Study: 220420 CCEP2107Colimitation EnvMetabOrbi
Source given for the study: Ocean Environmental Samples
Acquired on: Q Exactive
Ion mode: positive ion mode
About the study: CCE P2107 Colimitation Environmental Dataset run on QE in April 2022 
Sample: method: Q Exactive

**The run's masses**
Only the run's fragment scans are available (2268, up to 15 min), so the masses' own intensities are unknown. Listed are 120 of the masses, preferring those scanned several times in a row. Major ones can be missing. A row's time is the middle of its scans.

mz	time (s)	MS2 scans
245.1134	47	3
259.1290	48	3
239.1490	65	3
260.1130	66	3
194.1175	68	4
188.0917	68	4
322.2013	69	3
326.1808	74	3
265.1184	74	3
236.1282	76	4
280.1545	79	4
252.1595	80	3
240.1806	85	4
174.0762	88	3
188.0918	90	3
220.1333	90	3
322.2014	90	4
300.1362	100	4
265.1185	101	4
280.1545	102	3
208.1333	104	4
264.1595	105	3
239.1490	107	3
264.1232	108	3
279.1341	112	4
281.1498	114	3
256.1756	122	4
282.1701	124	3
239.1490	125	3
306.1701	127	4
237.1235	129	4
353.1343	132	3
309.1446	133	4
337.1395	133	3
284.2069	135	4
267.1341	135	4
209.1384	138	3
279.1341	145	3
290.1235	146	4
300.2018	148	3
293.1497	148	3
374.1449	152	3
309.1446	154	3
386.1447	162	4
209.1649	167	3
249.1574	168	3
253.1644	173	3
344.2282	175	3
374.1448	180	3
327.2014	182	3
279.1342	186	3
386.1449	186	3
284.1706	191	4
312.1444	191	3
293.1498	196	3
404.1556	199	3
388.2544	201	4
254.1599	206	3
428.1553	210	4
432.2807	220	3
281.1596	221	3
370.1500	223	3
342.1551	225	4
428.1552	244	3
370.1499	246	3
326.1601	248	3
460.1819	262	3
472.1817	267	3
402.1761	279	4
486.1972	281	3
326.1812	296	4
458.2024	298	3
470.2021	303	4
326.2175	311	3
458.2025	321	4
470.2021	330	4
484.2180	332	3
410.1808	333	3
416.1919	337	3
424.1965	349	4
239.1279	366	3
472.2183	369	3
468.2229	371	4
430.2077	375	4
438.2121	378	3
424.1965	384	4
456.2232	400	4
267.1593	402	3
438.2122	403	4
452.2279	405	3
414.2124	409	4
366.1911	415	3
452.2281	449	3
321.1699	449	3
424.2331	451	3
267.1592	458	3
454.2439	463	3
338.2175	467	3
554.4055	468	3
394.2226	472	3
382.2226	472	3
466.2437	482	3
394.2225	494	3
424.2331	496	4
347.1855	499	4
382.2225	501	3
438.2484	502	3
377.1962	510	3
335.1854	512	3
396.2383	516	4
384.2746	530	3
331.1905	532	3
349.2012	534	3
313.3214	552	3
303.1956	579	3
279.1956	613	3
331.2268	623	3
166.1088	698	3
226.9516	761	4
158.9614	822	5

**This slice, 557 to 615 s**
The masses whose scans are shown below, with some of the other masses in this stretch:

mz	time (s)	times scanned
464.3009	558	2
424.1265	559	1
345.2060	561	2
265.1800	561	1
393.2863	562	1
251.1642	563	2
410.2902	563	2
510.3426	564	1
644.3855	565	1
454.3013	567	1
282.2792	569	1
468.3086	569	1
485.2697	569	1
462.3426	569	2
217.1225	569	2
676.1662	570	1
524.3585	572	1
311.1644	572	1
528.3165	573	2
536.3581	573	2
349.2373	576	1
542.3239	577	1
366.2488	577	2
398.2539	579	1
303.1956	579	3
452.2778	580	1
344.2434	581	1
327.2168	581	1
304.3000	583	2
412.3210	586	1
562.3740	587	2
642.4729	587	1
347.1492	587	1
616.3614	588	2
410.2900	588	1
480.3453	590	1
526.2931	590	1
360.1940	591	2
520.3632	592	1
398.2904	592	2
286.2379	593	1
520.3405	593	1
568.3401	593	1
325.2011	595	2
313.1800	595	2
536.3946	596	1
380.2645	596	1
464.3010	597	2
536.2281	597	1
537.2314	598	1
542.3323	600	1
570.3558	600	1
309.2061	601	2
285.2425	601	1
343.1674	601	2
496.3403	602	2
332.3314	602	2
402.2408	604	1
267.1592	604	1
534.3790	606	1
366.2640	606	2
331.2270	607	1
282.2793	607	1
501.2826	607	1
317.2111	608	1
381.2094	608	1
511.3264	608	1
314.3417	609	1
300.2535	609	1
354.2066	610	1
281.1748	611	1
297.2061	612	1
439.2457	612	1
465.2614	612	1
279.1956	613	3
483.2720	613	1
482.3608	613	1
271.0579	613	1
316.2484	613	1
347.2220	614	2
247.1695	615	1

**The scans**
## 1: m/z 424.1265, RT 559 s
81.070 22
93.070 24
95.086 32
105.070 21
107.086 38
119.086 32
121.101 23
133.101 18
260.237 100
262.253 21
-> Small ions: 133.101 C10H13+, 121.101 C9H13+, 119.086 C9H11+, 107.086 C8H11+, 105.070 C8H9+, 95.086 C7H11+, 93.070 C7H9+, 81.070 C6H9+. No formula scored well. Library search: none.

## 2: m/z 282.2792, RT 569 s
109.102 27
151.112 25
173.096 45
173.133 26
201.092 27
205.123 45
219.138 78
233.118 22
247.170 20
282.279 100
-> Ion formula C18H36NO+; adduct and structure open. This ion alone may not settle the call. Much of the strong signal is not assigned to this ion.

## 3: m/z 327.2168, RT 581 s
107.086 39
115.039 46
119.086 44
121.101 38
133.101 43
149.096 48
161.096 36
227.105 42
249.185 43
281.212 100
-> Best ion formula, uncertain: C18H31O5+. (p = 0.90).
Annotated peaks: m/z 281.212 C17H29O3+; m/z 249.185 C16H25O2+; m/z 161.096 C11H13O+; m/z 149.096 C10H13O+; m/z 133.101 C10H13+; m/z 121.101 C9H13+; m/z 119.086 C9H11+; m/z 115.039 C5H7O3+; m/z 107.086 C8H11+

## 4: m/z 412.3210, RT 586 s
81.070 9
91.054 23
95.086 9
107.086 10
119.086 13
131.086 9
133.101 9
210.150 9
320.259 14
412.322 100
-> Best ion formula, uncertain: C27H42NO2+. (p = 0.76).
Annotated peaks: m/z 412.322 C27H42NO2+ (precursor); m/z 320.259 C20H34NO2+; m/z 210.150 C12H20NO2+; m/z 133.101 C10H13+; m/z 131.086 C10H11+; m/z 119.086 C9H11+; m/z 107.086 C8H11+; m/z 95.086 C7H11+; m/z 91.054 C7H7+; m/z 81.070 C6H9+

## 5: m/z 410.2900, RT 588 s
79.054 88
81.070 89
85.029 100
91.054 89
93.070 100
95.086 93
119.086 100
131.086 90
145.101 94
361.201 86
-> Best ion formula, uncertain: C23H40NO5+. (p = 0.60).
Annotated peaks: m/z 145.101 C11H13+; m/z 131.086 C10H11+; m/z 119.086 C9H11+; m/z 95.086 C7H11+; m/z 93.070 C7H9+; m/z 91.054 C7H7+; m/z 85.029 C4H5O2+; m/z 81.070 C6H9+; m/z 79.054 C6H7+

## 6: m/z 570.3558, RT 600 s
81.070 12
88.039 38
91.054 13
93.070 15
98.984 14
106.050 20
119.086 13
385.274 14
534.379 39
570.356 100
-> Ion formula C30H53NO7P+; adduct and structure open. (p = 0.94). Class: Glycerophospholipids.
Annotated peaks: m/z 570.356 C30H53NO7P+ (precursor); m/z 385.274 C25H37O3+; m/z 119.086 C9H11+; m/z 106.050 C3H8NO3+; m/z 98.984 H4O4P+; m/z 93.070 C7H9+; m/z 91.054 C7H7+; m/z 88.039 C3H6NO2+; m/z 81.070 C6H9+

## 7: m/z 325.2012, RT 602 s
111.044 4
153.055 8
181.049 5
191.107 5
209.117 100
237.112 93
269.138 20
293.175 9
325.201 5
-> Best ion formula, uncertain: C18H29O5+. (p = 0.84).
Annotated peaks: m/z 325.201 C18H29O5+ (precursor); m/z 293.175 C17H25O4+; m/z 269.138 C14H21O5+; m/z 237.112 C13H17O4+; m/z 209.117 C12H17O3+; m/z 191.107 C12H15O2+; m/z 181.049 C9H9O4+; m/z 153.055 C8H9O3+; m/z 111.044 C6H7O2+

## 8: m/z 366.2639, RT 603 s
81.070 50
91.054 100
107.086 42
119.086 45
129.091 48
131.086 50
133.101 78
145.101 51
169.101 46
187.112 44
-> Ion formula C21H36NO4+; adduct and structure open. (p = 1.00).
Annotated peaks: m/z 187.112 C13H15O+; m/z 169.101 C13H13+; m/z 145.101 C11H13+; m/z 133.101 C10H13+; m/z 131.086 C10H11+; m/z 129.091 C7H13O2+; m/z 119.086 C9H11+; m/z 107.086 C8H11+; m/z 91.054 C7H7+; m/z 81.070 C6H9+

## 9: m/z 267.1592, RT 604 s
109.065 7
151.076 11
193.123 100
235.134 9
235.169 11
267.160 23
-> C15H23O4+; most likely C15H22O4 as [M+H]+. No structure assigned. (p = 0.94).
Annotated peaks: m/z 267.160 C15H23O4+ (precursor); m/z 235.134 C14H19O3+; m/z 193.123 C12H17O2+; m/z 151.076 C9H11O2+; m/z 109.065 C7H9O+

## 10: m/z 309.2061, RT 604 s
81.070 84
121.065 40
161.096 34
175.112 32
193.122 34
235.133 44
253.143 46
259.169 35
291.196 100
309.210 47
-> Ion formula C18H29O4+; adduct and structure open. (p = 0.99).
Annotated peaks: m/z 291.196 C18H27O3+; m/z 259.169 C17H23O2+; m/z 253.143 C14H21O4+; m/z 235.133 C14H19O3+; m/z 193.122 C12H17O2+; m/z 175.112 C12H15O+; m/z 161.096 C11H13O+; m/z 121.065 C8H9O+; m/z 81.070 C6H9+

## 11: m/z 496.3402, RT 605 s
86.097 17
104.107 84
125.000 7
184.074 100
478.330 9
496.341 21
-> Fragments are those of a lysophosphatidylcholine. Mass fits LPC 16:0, C24H50NO7P, as [M+H]+. The spectrum gives chain length, not branching or attachment site.
Annotated peaks: m/z 496.341 C24H51NO7P+ (precursor); m/z 478.330 C24H49NO6P+; m/z 184.074 C5H15NO4P+; m/z 125.000 C2H6O4P+; m/z 104.107 C5H14NO+; m/z 86.097 C5H12N+

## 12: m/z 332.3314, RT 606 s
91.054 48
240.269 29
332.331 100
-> [M]+ of C23H42N: Benzyl-dimethyl-tetradecylammonium, CCCCCCCCCCCCCC[N+](C)(C)Cc1ccccc1, or an isomer much like it. (p = 0.99). Class: Benzene and substituted derivatives.
Annotated peaks: m/z 332.331 C23H42N+ (precursor); m/z 240.269 C16H34N+; m/z 91.054 C7H7+

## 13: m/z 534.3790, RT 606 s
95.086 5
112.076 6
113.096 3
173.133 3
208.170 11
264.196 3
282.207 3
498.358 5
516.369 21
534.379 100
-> Ion formula C31H52NO6+; adduct and structure open. (p = 0.97).
Annotated peaks: m/z 534.379 C31H52NO6+ (precursor); m/z 516.369 C31H50NO5+; m/z 498.358 C31H48NO4+; m/z 282.207 C16H28NO3+; m/z 264.196 C16H26NO2+; m/z 208.170 C13H22NO+; m/z 173.133 C13H17+; m/z 113.096 C7H13O+; m/z 112.076 C6H10NO+; m/z 95.086 C7H11+

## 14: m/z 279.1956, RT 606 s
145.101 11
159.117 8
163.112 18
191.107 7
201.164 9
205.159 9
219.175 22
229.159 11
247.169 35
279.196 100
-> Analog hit: Methyl jasmonate | CCC=CCC1C(=O)CCC1CC(=O)OC | [M+H]+ | delta +54.0470 | +C4H6. So [M+H]+ of C17H26O3. The link is tentative.
Annotated peaks: m/z 279.196 C17H27O3+ (precursor); m/z 247.169 C16H23O2+; m/z 229.159 C16H21O+; m/z 219.175 C15H23O+; m/z 205.159 C14H21O+; m/z 201.164 C15H21+; m/z 191.107 C12H15O2+; m/z 163.112 C11H15O+; m/z 159.117 C12H15+; m/z 145.101 C11H13+

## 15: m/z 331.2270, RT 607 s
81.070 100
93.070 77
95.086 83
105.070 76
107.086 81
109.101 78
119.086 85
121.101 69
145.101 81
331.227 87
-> Ion formula C21H31O3+; adduct and structure open. (p = 1.00).
Annotated peaks: m/z 331.227 C21H31O3+ (precursor); m/z 145.101 C11H13+; m/z 121.101 C9H13+; m/z 119.086 C9H11+; m/z 109.101 C8H13+; m/z 107.086 C8H11+; m/z 105.070 C8H9+; m/z 95.086 C7H11+; m/z 93.070 C7H9+; m/z 81.070 C6H9+

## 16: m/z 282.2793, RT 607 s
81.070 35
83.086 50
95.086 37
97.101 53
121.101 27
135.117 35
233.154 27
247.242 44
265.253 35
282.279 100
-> Ion formula C18H36NO+; adduct and structure open. (p = 1.00). Class: Fatty Acyls.
Annotated peaks: m/z 282.279 C18H36NO+ (precursor); m/z 265.253 C18H33O+; m/z 247.242 C18H31+; m/z 135.117 C10H15+; m/z 121.101 C9H13+; m/z 97.101 C7H13+; m/z 95.086 C7H11+; m/z 83.086 C6H11+; m/z 81.070 C6H9+

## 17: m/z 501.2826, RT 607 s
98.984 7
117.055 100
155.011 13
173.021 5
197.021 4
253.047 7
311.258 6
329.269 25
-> Tentatively the lipid LPG 16:0;O (C22H45O10P, [M+H]+). (p = 0.63).
Annotated peaks: m/z 329.269 C19H37O4+; m/z 311.258 C19H35O3+; m/z 253.047 C8H14O7P+; m/z 197.021 C5H10O6P+; m/z 173.021 C3H10O6P+; m/z 155.011 C3H8O5P+; m/z 117.055 C5H9O3+; m/z 98.984 H4O4P+

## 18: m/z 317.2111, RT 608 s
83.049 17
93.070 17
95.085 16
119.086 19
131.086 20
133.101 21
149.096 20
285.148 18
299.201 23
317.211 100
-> Ion formula C20H29O3+; adduct and structure open. (p = 1.00).
Annotated peaks: m/z 317.211 C20H29O3+ (precursor); m/z 299.201 C20H27O2+; m/z 149.096 C10H13O+; m/z 133.101 C10H13+; m/z 131.086 C10H11+; m/z 119.086 C9H11+; m/z 95.085 C7H11+; m/z 93.070 C7H9+; m/z 83.049 C5H7O+

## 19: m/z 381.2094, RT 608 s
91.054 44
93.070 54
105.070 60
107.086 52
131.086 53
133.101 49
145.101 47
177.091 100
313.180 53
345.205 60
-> Small ions: 145.101 C11H13+, 133.101 C10H13+, 131.086 C10H11+, 107.086 C8H11+, 105.070 C8H9+, 93.070 C7H9+, 91.054 C7H7+. Possible markers: 91.054 (benzyl or tropylium). No formula scored well. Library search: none.

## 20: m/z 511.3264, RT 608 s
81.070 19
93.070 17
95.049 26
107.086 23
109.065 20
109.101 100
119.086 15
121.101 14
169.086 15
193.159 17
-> C28H47O8+; most likely C28H46O8 as [M+H]+. No structure assigned. (p = 0.93).
Annotated peaks: m/z 193.159 C13H21O+; m/z 169.086 C9H13O3+; m/z 121.101 C9H13+; m/z 119.086 C9H11+; m/z 109.101 C8H13+; m/z 109.065 C7H9O+; m/z 107.086 C8H11+; m/z 95.049 C6H7O+; m/z 93.070 C7H9+; m/z 81.070 C6H9+

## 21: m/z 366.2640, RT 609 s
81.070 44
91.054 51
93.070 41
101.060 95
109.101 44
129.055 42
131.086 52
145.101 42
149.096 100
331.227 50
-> C21H36NO4+; most likely C21H32O4 as [M+NH4]+. No structure assigned. (p = 0.98).
Annotated peaks: m/z 331.227 C21H31O3+; m/z 149.096 C10H13O+; m/z 145.101 C11H13+; m/z 131.086 C10H11+; m/z 129.055 C6H9O3+; m/z 109.101 C8H13+; m/z 101.060 C5H9O2+; m/z 93.070 C7H9+; m/z 91.054 C7H7+; m/z 81.070 C6H9+

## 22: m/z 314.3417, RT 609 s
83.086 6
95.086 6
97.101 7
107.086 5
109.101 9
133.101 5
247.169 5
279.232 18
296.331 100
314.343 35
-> C20H44NO+; most likely C20H43NO as [M+H]+. No structure assigned. (p = 0.95).
Candidates for C20H43NO [M+H]+, with the chance of each: Paecilaminol, CCC(C)CC(C)CCCCCCCCCCC(O)C(C)N: 0.19; 1-aminoicosan-2-ol, CCCCCCCCCCCCCCCCCCC(O)CN: 0.03; other: 0.78
Annotated peaks: m/z 314.343 C20H44NO+ (precursor); m/z 296.331 C20H42N+; m/z 109.101 C8H13+; m/z 97.101 C7H13+; m/z 95.086 C7H11+; m/z 83.086 C6H11+

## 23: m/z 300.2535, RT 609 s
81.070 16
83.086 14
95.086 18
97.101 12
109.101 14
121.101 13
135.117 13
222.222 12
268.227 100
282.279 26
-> C17H34NO3+; most likely C17H33NO3 as [M+H]+. No structure assigned. (p = 0.98).
Annotated peaks: m/z 268.227 C16H30NO2+; m/z 222.222 C15H28N+; m/z 135.117 C10H15+; m/z 121.101 C9H13+; m/z 109.101 C8H13+; m/z 97.101 C7H13+; m/z 95.086 C7H11+; m/z 83.086 C6H11+; m/z 81.070 C6H9+

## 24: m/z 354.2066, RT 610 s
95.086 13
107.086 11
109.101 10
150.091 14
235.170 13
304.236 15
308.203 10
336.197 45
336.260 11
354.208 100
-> Ion formula C22H28NO3+; adduct and structure open. (p = 1.00).
Annotated peaks: m/z 354.208 C22H28NO3+ (precursor); m/z 336.197 C22H26NO2+; m/z 235.170 C15H23O2+; m/z 150.091 C9H12NO+; m/z 109.101 C8H13+; m/z 107.086 C8H11+; m/z 95.086 C7H11+

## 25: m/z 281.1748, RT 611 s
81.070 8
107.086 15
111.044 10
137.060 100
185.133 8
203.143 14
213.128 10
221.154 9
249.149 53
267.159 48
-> C16H25O4+; most likely C16H24O4 as [M+H]+. No structure assigned. (p = 0.86).
Annotated peaks: m/z 267.159 C15H23O4+; m/z 249.149 C15H21O3+; m/z 221.154 C14H21O2+; m/z 213.128 C15H17O+; m/z 203.143 C14H19O+; m/z 185.133 C14H17+; m/z 137.060 C8H9O2+; m/z 111.044 C6H7O2+; m/z 107.086 C8H11+; m/z 81.070 C6H9+

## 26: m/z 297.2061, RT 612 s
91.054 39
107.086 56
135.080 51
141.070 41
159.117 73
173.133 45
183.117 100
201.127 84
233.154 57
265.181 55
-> C17H29O4+; most likely C17H28O4 as [M+H]+. No structure assigned. (p = 0.73).
Candidates for C17H28O4 [M+H]+, with the chance of each: COC(=O)CCCC=CCC=CCC=CCC(OC)OC (in silico): 0.15; other: 0.85
Annotated peaks: m/z 265.181 C16H25O3+; m/z 233.154 C15H21O2+; m/z 201.127 C14H17O+; m/z 183.117 C14H15+; m/z 159.117 C12H15+; m/z 141.070 C11H9+; m/z 135.080 C9H11O+; m/z 107.086 C8H11+; m/z 91.054 C7H7+

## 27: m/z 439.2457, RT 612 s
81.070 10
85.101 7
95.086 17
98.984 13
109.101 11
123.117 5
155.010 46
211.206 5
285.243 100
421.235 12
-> Ion formula C20H40O8P+; adduct and structure open. (p = 0.97). Class: Glycerophospholipids.
Annotated peaks: m/z 421.235 C20H38O7P+; m/z 285.243 C17H33O3+; m/z 211.206 C14H27O+; m/z 155.010 C3H8O5P+; m/z 123.117 C9H15+; m/z 109.101 C8H13+; m/z 98.984 H4O4P+; m/z 95.086 C7H11+; m/z 85.101 C6H13+; m/z 81.070 C6H9+

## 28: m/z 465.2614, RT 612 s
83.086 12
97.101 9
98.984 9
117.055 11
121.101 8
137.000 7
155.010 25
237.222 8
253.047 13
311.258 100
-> Best ion formula, uncertain: C22H42O8P+. (p = 0.81).
Annotated peaks: m/z 311.258 C19H35O3+; m/z 253.047 C8H14O7P+; m/z 237.222 C16H29O+; m/z 155.010 C3H8O5P+; m/z 137.000 C3H6O4P+; m/z 121.101 C9H13+; m/z 117.055 C5H9O3+; m/z 98.984 H4O4P+; m/z 97.101 C7H13+; m/z 83.086 C6H11+

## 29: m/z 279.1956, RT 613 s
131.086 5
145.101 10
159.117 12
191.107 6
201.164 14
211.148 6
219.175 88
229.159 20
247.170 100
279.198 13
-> Ion formula C17H27O3+; adduct and structure open. (p = 1.00).
Annotated peaks: m/z 279.198 C17H27O3+ (precursor); m/z 247.170 C16H23O2+; m/z 229.159 C16H21O+; m/z 219.175 C15H23O+; m/z 211.148 C16H19+; m/z 201.164 C15H21+; m/z 191.107 C12H15O2+; m/z 159.117 C12H15+; m/z 145.101 C11H13+; m/z 131.086 C10H11+

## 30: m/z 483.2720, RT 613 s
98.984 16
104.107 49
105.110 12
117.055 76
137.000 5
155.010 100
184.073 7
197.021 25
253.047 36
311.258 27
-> Likely the lipid LPG 16:1 (C22H43O9P, [M+H]+). (p = 0.77).
Annotated peaks: m/z 311.258 C19H35O3+; m/z 253.047 C8H14O7P+; m/z 197.021 C5H10O6P+; m/z 155.010 C3H8O5P+; m/z 137.000 C3H6O4P+; m/z 117.055 C5H9O3+; m/z 98.984 H4O4P+

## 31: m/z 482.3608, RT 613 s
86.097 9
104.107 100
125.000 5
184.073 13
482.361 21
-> Likely the lipid LPC O-16:0 (C24H52NO6P, [M+H]+). (p = 0.84).
Annotated peaks: m/z 482.361 C24H53NO6P+ (precursor); m/z 184.073 C5H15NO4P+; m/z 125.000 C2H6O4P+; m/z 104.107 C5H14NO+; m/z 86.097 C5H12N+

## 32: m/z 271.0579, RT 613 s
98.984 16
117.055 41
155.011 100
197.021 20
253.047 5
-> Tentative formulas, best first: C8H16O8P+ 0.82; C13H12NaO5+ 0.14. If right, neutral C8H15O8P, [M+H]+. If C8H16O8P+: fragment formulas: 253.047 C8H14O7P+, 197.021 C5H10O6P+, 155.011 C3H8O5P+, 117.055 C5H9O3+, 98.984 H4O4P+. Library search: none.

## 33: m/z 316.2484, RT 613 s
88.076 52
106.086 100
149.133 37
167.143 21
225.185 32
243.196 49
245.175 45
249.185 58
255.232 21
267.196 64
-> Best ion formula, uncertain: C17H34NO4+. (p = 0.84).
Annotated peaks: m/z 267.196 C16H27O3+; m/z 255.232 C16H31O2+; m/z 249.185 C16H25O2+; m/z 245.175 C13H25O4+; m/z 243.196 C14H27O3+; m/z 225.185 C14H25O2+; m/z 167.143 C11H19O+; m/z 149.133 C11H17+

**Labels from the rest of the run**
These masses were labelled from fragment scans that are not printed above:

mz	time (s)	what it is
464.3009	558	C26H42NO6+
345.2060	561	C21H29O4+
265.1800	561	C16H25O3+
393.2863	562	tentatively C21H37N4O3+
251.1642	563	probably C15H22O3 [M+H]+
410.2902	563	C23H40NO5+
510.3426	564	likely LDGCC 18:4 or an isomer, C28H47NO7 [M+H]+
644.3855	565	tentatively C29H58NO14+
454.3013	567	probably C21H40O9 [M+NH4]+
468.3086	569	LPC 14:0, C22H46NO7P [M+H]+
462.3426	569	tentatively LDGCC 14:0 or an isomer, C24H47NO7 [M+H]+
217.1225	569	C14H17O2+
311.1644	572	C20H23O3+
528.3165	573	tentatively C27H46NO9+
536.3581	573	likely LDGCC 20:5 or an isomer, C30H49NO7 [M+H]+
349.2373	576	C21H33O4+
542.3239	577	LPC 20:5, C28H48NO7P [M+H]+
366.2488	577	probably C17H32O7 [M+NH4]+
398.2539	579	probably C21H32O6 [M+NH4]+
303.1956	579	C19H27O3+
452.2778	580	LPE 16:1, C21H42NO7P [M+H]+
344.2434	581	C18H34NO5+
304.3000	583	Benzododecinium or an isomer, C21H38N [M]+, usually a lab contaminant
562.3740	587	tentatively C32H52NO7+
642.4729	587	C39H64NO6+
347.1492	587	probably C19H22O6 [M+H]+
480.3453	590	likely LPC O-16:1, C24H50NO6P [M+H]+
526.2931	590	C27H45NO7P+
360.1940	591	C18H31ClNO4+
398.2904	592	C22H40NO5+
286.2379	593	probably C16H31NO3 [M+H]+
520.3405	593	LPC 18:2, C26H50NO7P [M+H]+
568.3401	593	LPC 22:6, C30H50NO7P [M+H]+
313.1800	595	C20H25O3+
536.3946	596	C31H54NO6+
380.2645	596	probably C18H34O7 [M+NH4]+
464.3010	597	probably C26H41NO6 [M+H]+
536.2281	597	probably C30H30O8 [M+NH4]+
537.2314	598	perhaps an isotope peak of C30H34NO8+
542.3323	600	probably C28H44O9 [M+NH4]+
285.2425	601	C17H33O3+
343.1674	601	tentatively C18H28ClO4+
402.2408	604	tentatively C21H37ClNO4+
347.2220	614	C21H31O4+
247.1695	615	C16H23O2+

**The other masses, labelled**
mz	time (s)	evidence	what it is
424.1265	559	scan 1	not assigned
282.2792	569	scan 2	probably C18H36NO+ (the spectrum may be mixed)
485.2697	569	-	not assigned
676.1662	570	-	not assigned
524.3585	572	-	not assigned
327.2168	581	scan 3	tentatively C18H31O5+
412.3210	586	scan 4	tentatively C27H42NO2+
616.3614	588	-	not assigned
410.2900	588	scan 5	tentatively C23H40NO5+
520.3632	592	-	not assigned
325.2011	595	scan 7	tentatively C18H29O5+
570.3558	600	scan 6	C30H53NO7P+
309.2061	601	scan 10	C18H29O4+
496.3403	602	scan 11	LPC 16:0, C24H50NO7P [M+H]+
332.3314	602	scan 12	Benzyl-dimethyl-tetradecylammonium or an isomer, C23H42N [M]+, usually a lab contaminant
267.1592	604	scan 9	probably C15H22O4 [M+H]+
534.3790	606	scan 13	C31H52NO6+
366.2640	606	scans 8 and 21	probably C21H32O4 [M+NH4]+
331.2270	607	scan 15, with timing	probably [M+H-H2O]+ of the molecule that gives 366.2640 (C21H32O4)
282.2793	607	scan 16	C18H36NO+
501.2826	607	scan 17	tentatively LPG 16:0;O, C22H45O10P [M+H]+
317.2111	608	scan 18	C20H29O3+
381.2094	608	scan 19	not assigned
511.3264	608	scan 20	probably C28H46O8 [M+H]+
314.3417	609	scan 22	probably C20H43NO [M+H]+
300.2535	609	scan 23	probably C17H33NO3 [M+H]+
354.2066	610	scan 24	C22H28NO3+
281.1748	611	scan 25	probably C16H24O4 [M+H]+
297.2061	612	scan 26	probably C17H28O4 [M+H]+
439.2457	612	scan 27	C20H40O8P+
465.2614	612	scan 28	tentatively C22H42O8P+
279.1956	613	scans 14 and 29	probably C17H26O3 [M+H]+
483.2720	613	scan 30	likely LPG 16:1, C22H43O9P [M+H]+
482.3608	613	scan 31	likely LPC O-16:0, C24H52NO6P [M+H]+
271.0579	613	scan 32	not assigned
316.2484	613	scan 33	tentatively C17H34NO4+

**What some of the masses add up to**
- At 606 s, 2 masses probably come from one molecule, C21H32O4: 366.2640 [M+NH4]+ and 331.2270 [M+H-H2O]+.